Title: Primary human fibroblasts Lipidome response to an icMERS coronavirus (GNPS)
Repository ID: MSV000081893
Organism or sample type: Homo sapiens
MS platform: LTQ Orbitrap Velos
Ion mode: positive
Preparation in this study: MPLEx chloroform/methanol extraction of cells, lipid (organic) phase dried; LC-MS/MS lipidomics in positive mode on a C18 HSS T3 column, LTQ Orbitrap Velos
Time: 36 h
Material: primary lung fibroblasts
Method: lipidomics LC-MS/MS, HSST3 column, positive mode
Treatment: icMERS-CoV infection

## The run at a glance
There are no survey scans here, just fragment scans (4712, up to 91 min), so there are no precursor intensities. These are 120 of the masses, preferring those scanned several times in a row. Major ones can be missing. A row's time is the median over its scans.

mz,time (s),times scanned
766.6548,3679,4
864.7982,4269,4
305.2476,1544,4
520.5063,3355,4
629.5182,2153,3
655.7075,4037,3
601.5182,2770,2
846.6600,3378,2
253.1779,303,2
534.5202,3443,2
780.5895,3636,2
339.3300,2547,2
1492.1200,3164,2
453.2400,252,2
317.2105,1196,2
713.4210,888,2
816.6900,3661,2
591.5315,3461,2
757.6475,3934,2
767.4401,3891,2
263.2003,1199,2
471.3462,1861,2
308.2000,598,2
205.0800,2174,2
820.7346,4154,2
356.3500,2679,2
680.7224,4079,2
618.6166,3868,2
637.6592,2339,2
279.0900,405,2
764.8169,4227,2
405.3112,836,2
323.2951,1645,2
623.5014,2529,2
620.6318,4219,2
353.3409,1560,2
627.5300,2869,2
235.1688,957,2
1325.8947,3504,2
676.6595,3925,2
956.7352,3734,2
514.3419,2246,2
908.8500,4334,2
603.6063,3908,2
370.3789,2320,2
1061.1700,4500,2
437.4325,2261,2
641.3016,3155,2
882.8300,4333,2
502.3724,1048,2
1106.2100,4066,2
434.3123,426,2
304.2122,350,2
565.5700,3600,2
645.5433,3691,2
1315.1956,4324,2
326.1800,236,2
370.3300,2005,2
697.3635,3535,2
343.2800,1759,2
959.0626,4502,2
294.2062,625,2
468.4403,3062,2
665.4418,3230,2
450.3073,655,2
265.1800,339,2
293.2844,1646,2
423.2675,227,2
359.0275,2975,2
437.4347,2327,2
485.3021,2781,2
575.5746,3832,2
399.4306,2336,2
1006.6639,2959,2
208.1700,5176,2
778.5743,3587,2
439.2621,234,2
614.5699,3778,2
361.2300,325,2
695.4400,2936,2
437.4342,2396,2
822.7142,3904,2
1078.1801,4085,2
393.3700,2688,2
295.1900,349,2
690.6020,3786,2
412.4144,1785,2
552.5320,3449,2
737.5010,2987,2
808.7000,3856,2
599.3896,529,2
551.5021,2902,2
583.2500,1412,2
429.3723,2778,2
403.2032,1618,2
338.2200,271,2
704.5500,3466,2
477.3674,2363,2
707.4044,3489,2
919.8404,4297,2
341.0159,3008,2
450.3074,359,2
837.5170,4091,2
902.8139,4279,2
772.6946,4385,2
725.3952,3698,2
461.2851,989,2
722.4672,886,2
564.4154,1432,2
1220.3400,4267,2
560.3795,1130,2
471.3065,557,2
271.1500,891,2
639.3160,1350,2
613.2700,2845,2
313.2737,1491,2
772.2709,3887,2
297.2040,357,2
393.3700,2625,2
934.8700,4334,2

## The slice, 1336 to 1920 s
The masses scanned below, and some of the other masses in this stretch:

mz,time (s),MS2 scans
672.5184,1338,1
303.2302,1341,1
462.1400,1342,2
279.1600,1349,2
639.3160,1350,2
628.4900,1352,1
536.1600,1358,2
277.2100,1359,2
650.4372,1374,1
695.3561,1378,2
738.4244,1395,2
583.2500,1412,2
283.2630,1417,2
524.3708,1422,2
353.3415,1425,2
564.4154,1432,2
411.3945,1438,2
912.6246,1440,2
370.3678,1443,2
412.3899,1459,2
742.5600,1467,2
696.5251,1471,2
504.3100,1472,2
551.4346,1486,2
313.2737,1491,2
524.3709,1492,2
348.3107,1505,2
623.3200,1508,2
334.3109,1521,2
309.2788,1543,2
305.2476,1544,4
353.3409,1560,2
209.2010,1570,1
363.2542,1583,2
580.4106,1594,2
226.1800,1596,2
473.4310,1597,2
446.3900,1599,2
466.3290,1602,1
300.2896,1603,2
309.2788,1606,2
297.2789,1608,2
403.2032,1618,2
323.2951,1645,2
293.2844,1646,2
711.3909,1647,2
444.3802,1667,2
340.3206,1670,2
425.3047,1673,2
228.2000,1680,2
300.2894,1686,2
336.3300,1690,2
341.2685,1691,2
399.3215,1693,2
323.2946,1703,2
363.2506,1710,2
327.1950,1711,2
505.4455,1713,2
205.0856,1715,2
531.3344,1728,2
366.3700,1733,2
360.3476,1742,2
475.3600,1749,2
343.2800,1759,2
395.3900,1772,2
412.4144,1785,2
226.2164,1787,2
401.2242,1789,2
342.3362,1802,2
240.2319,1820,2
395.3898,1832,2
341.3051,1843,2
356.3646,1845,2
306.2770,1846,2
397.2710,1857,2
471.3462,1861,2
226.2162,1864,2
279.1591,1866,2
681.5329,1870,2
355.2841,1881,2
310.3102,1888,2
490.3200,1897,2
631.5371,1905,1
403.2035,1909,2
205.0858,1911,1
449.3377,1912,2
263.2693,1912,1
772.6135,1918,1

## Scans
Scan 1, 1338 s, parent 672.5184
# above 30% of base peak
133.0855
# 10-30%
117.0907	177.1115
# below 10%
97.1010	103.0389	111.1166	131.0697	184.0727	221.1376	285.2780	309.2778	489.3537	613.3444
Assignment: Tentatively CCCCCCCCCCCCCCOCCOCCOCCOCCOCCOCCOCCOCCOCCOCCO or a related isomer (C34H70O11, [M+NH4]+). Estimated probability 0.52.
Fragment ions:
- 97.1010: C7H13+
- 117.0907: C6H13O2+
- 133.0855: C6H13O3+
- 177.1115: C8H17O4+
- 309.2778: C20H37O2+
Ranked candidates for C34H70O11 [M+NH4]+:
- CCCCCCCCCCCCCCOCCOCCOCCOCCOCCOCCOCCOCCOCCOCCO 31%
- none of these 69%

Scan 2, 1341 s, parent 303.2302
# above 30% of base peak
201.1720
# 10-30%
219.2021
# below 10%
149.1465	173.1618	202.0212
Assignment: Best ion formula, uncertain: C20H31O2+. This scan alone may not settle the call. Some main peaks are unassigned, so the spectrum may be mixed.

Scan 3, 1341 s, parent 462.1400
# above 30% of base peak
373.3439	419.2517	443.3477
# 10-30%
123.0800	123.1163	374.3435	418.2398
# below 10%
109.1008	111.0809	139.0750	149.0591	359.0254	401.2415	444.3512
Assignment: Small ions: 123.1163 C9H15+, 109.1008 C8H13+.

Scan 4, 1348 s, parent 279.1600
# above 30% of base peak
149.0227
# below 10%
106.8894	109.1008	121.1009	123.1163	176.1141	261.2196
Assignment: Tentatively Dibutyl phthalate, CCCCOC(=O)c1ccccc1C(=O)OCCCC or a related isomer (C16H22O4, [M+H]+). Estimated probability 0.51.
Fragment ions:
- 149.0227: C8H5O3+

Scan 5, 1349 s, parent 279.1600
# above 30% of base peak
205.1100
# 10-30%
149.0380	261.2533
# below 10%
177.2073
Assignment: Composition C16H23O4+; not identified further. This scan alone may not settle the call. Some main peaks are unassigned, so the spectrum may be mixed.

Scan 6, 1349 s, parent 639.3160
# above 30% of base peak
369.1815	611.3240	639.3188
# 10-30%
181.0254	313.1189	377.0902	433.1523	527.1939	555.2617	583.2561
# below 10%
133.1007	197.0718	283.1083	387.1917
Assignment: Losses from the precursor: CO to 611.3240, C4H8 to 583.2561. Small ions: 133.1007 C10H13+.

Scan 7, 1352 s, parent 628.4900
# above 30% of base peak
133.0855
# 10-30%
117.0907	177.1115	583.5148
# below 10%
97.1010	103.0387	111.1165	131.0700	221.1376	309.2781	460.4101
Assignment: Small ions: 97.1010 C7H13+. Tentative formulas, best first: C39H66NO5+, score 0.36.

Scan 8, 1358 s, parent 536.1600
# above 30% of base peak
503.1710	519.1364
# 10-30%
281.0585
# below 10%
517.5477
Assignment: Reads as siloxane background ion. This scan alone may not settle the call. Estimated probability 0.93.

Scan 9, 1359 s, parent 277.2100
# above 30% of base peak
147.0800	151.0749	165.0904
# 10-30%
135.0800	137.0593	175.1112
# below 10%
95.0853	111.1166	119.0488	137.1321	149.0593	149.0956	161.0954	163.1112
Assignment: Small ions: 111.1166 C8H15+.

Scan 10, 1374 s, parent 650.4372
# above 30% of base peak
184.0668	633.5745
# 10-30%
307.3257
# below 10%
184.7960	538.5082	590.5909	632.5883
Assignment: Best ion formula, uncertain: C33H65NO9P+.

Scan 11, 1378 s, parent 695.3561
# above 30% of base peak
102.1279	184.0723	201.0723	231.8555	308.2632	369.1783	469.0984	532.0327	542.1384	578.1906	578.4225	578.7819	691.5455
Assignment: Best ion formula, uncertain: C35H57N2O8P2+. This ion alone may not settle the call.

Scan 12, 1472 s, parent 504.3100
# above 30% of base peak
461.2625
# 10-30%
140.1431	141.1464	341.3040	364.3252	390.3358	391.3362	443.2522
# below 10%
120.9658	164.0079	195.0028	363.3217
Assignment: [M+Na]+ of C23H48NO7P. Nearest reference: LPE 18:0; the fit is partial. Branching and the place of the chain on the backbone are not determined.
Fragment ions:
- 164.0079: C2H8NNaO4P+
- 195.0028: C3H9NaO6P+
- 341.3040: C21H41O3+
- 443.2522: C21H41NaO6P+
- 461.2625: C21H43NaO7P+

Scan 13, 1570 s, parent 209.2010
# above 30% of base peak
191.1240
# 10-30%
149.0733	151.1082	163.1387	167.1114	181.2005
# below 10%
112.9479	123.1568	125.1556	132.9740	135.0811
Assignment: Composition C13H25N2+; not identified further. This scan alone may not settle the call. Some main peaks are unassigned, so the spectrum may be mixed.

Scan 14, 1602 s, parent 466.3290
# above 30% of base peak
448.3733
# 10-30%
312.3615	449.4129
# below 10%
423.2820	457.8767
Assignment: Composition C23H49NO6P+; not identified further. This scan alone may not settle the call. Some main peaks are unassigned, so the spectrum may be mixed.

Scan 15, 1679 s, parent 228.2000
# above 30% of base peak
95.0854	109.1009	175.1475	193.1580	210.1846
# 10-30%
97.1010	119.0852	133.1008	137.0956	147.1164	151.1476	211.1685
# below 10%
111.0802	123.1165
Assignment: Unassigned.

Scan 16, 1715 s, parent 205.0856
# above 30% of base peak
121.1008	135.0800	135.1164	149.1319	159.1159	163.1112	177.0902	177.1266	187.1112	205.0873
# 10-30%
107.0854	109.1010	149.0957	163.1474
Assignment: Composition C12H13O3+; not identified further. Estimated probability 0.94.
Fragment ions:
- 107.0854: C8H11+
- 121.1008: C9H13+
- 135.0800: C9H11O+
- 149.0957: C10H13O+
- 177.0902: C11H13O2+
- 205.0873: C12H13O3+ (precursor)

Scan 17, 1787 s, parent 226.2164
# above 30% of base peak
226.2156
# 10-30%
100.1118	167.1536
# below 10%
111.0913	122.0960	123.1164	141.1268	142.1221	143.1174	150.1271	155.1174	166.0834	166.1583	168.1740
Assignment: Best ion formula, uncertain: C14H28NO+. The call may need more than this one scan. Estimated probability 0.79.
Fragment ions:
- 100.1118: C6H14N+
- 122.0960: C8H12N+
- 123.1164: C9H15+
- 141.1268: C9H17O+
- 142.1221: C8H16NO+
- 166.1583: C11H20N+
- 168.1740: C11H22N+
- 226.2156: C14H28NO+ (precursor)

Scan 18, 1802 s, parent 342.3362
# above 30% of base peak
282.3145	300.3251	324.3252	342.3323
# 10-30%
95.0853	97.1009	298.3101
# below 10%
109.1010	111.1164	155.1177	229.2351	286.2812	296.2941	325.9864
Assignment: C21H44NO2+; most likely C21H43NO2 as [M+H]+. No structure assigned. Estimated probability 0.93.
Fragment ions:
- 95.0853: C7H11+
- 97.1009: C7H13+
- 109.1010: C8H13+
- 111.1164: C8H15+
- 282.3145: C19H40N+
- 296.2941: C19H38NO+
- 298.3101: C19H40NO+
- 300.3251: C19H42NO+
- 324.3252: C21H42NO+
- 342.3323: C21H44NO2+ (precursor)

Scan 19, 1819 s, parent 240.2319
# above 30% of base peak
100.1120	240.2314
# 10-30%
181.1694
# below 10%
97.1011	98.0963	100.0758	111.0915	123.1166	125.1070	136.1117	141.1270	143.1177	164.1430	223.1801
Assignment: Best ion formula, uncertain: C15H30NO+. Estimated probability 0.64.
Fragment ions:
- 98.0963: C6H12N+
- 100.1120: C6H14N+
- 123.1166: C9H15+
- 141.1270: C9H17O+
- 240.2314: C15H30NO+ (precursor)

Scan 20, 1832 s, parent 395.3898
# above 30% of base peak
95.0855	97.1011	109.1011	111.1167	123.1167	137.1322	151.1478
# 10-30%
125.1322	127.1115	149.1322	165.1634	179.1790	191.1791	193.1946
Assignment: C26H51O2+; most likely C26H50O2 as [M+H]+. No structure assigned. Estimated probability 0.80.
Fragment ions:
- 95.0855: C7H11+
- 97.1011: C7H13+
- 109.1011: C8H13+
- 111.1167: C8H15+
- 123.1167: C9H15+
- 125.1322: C9H17+
- 127.1115: C8H15O+
- 137.1322: C10H17+
- 149.1322: C11H17+
- 151.1478: C11H19+
- 165.1634: C12H21+
- 179.1790: C13H23+
- 191.1791: C14H23+
- 193.1946: C14H25+

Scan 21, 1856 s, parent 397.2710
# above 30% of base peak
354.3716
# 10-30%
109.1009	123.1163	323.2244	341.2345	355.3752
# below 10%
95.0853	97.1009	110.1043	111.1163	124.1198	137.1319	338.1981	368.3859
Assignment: Small ions: 137.1319 C10H17+, 123.1163 C9H15+, 111.1163 C8H15+, 109.1009 C8H13+, 97.1009 C7H13+, 95.0853 C7H11+.

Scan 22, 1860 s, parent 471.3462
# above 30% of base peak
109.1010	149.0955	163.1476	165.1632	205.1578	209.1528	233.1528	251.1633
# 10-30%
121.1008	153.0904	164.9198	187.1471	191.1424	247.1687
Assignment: C30H47O4+; most likely C30H46O4 as [M+H]+. No structure assigned. Estimated probability 0.79.
Fragment ions:
- 109.1010: C8H13+
- 121.1008: C9H13+
- 149.0955: C10H13O+
- 153.0904: C9H13O2+
- 163.1476: C12H19+
- 165.1632: C12H21+
- 187.1471: C14H19+
- 191.1424: C13H19O+
- 205.1578: C14H21O+
- 209.1528: C13H21O2+
- 233.1528: C15H21O2+
- 247.1687: C16H23O2+
- 251.1633: C15H23O3+

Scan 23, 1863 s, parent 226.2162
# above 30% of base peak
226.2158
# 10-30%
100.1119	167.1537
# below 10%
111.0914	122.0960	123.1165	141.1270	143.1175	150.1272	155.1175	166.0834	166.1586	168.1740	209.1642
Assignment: Best ion formula, uncertain: C14H28NO+. The call may need more than this one scan. Estimated probability 0.77.
Fragment ions:
- 100.1119: C6H14N+
- 122.0960: C8H12N+
- 123.1165: C9H15+
- 141.1270: C9H17O+
- 166.1586: C11H20N+
- 168.1740: C11H22N+
- 226.2158: C14H28NO+ (precursor)

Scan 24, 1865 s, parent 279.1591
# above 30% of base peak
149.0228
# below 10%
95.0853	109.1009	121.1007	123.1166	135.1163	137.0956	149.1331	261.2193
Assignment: Tentative: Dibutyl phthalate (C16H22O4, [M+H]+), CCCCOC(=O)c1ccccc1C(=O)OCCCC, or a close isomer.
Fragment ions:
- 95.0853: C7H11+
- 109.1009: C8H13+
- 121.1007: C9H13+
- 123.1166: C9H15+
- 135.1163: C10H15+
- 137.0956: C9H13O+
- 149.0228: C8H5O3+

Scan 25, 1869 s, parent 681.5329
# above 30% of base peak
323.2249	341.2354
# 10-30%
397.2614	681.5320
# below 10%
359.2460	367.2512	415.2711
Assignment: Tentative formulas, best first: C37H79O6P2+, score 0.45; C39H74N2O5P+, score 0.15.

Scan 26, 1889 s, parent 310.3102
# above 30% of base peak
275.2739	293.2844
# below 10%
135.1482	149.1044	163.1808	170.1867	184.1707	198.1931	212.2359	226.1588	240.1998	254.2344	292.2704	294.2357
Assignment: Composition C20H40NO+; not identified further. Estimated probability 0.94.
Fragment ions:
- 212.2359: C14H30N+
- 275.2739: C20H35+
- 293.2844: C20H37O+

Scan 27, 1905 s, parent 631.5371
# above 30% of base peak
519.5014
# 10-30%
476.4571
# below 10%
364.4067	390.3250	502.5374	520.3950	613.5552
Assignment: Reads as inorganic or metal-containing ion. This scan alone may not settle the call. Estimated probability 0.78.

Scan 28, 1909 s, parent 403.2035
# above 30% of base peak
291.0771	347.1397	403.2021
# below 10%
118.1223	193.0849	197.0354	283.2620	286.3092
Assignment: Best ion formula, uncertain: C23H32O4P+. Estimated probability 0.60.
Fragment ions:
- 197.0354: C9H10O3P+
- 291.0771: C15H16O4P+
- 347.1397: C19H24O4P+
- 403.2021: C23H32O4P+ (precursor)
Ranked candidates for C23H31O4P [M+H]+:
- Cc1cc2c(c(C(C)(C)C)c1)OP(=O)(O)Oc1c(cc(C)cc1C(C)(C)C)C2 16%
- none of these 84%

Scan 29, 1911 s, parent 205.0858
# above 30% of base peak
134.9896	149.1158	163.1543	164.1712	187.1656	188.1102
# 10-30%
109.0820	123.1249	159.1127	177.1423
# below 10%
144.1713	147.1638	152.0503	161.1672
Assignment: Composition C12H13O3+; not identified further. This scan alone may not settle the call. Some main peaks are unassigned, so the spectrum may be mixed.

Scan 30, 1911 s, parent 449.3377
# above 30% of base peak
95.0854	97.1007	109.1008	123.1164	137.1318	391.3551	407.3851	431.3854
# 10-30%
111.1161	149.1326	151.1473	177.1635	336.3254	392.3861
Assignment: Small ions: 149.1326 C11H17+, 123.1164 C9H15+, 111.1161 C8H15+, 109.1008 C8H13+, 97.1007 C7H13+, 95.0854 C7H11+.

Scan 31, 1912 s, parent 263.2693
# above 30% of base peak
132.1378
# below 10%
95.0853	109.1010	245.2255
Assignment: Best ion formula, uncertain: C14H35N2O2+. This scan alone may not settle the call. Estimated probability 0.73.
Fragment ions:
- 132.1378: C7H18NO+

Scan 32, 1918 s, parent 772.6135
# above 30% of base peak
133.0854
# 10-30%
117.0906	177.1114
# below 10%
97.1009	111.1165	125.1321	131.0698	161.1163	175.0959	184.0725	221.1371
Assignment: C40H86NO12+; most likely C40H82O12 as [M+NH4]+. No structure assigned. Estimated probability 0.95.
Fragment ions:
- 97.1009: C7H13+
- 111.1165: C8H15+
- 117.0906: C6H13O2+
- 131.0698: C6H11O3+
- 133.0854: C6H13O3+
- 177.1114: C8H17O4+
Ranked candidates for C40H82O12 [M+NH4]+:
- CCCCCCCCCCCCCCCCCCOCCOCCOCCOCCOCCOCCOCCOCCOCCOCCOCCO 59%
- none of these 41%

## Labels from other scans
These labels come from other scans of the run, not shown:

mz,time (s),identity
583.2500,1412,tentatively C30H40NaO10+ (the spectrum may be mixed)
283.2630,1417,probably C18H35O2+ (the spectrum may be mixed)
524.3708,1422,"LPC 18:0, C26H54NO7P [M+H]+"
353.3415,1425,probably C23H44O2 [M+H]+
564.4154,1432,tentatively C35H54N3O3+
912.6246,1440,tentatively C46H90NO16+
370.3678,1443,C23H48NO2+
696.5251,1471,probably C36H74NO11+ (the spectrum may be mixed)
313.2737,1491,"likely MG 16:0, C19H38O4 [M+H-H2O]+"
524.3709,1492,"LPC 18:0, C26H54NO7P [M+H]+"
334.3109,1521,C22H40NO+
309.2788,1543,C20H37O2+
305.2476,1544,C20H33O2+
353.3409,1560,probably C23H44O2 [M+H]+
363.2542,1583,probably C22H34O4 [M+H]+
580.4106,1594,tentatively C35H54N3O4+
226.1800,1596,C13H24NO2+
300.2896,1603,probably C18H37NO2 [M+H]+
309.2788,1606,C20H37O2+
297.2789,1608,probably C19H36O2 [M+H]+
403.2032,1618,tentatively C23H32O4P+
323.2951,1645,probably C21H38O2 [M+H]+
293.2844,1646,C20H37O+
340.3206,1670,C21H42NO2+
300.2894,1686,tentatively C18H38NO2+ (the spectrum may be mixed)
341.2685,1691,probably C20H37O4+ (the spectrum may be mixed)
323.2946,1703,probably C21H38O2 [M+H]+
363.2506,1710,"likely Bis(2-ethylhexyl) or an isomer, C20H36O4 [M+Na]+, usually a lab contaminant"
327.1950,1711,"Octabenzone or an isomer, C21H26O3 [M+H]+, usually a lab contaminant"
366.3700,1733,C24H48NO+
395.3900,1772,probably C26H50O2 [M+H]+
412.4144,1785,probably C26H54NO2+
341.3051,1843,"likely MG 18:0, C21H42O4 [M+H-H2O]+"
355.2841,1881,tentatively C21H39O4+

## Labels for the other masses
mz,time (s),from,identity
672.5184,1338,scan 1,"tentatively CCCCCCCCCCCCCCOCCOCCOCCOCCOCCOCCOCCOCCOCCOCCO or an isomer, C34H70O11 [M+NH4]+, usually a lab contaminant"
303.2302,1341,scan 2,tentatively C20H31O2+ (the spectrum may be mixed)
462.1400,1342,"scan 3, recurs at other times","unlabelled (perhaps background, or a peak's tail)"
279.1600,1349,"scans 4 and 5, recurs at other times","tentatively Dibutyl phthalate or an isomer, C16H22O4 [M+H]+, usually a lab contaminant (perhaps background, or a peak's tail)"
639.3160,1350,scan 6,unlabelled
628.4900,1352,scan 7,unlabelled
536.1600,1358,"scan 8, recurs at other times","probably a siloxane background ion (perhaps background, or a peak's tail)"
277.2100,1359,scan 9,unlabelled
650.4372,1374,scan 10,tentatively C33H65NO9P+
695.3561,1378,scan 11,tentatively C35H57N2O8P2+
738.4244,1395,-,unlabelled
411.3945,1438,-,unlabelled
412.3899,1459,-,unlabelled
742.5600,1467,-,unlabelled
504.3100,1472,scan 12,"tentatively LPE 18:0 or an isomer, C23H48NO7P [M+Na]+"
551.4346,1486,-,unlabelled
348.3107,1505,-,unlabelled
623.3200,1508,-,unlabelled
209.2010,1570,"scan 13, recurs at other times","probably C13H25N2+ (the spectrum may be mixed) (perhaps background, or a peak's tail)"
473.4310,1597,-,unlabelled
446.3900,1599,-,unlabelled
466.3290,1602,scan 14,probably C23H49NO6P+ (the spectrum may be mixed)
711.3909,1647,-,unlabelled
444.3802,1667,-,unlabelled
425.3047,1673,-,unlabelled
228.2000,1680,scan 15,unlabelled
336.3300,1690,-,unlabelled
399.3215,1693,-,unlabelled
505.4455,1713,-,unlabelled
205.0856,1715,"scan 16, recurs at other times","C12H13O3+ (perhaps background, or a peak's tail)"
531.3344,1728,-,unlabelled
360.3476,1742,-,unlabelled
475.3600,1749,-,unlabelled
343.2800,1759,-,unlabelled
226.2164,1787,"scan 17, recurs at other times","tentatively C14H28NO+ (perhaps background, or a peak's tail)"
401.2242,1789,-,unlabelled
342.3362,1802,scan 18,probably C21H43NO2 [M+H]+
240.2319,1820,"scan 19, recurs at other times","tentatively C15H30NO+ (perhaps background, or a peak's tail)"
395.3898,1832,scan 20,probably C26H50O2 [M+H]+
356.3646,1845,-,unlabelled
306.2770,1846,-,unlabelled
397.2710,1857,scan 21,unlabelled
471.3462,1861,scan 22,probably C30H46O4 [M+H]+
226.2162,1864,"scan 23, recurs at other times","tentatively C14H28NO+ (perhaps background, or a peak's tail)"
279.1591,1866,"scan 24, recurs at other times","tentatively Dibutyl phthalate or an isomer, C16H22O4 [M+H]+, usually a lab contaminant (perhaps background, or a peak's tail)"
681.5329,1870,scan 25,unlabelled
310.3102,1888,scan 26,C20H40NO+
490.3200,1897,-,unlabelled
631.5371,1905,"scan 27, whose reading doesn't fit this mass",unlabelled
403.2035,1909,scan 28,tentatively C23H32O4P+
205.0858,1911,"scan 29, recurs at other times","probably C12H13O3+ (the spectrum may be mixed) (perhaps background, or a peak's tail)"
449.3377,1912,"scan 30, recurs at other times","unlabelled (perhaps background, or a peak's tail)"
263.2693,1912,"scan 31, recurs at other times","tentatively C14H35N2O2+ (perhaps background, or a peak's tail)"
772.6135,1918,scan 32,probably C40H82O12 [M+NH4]+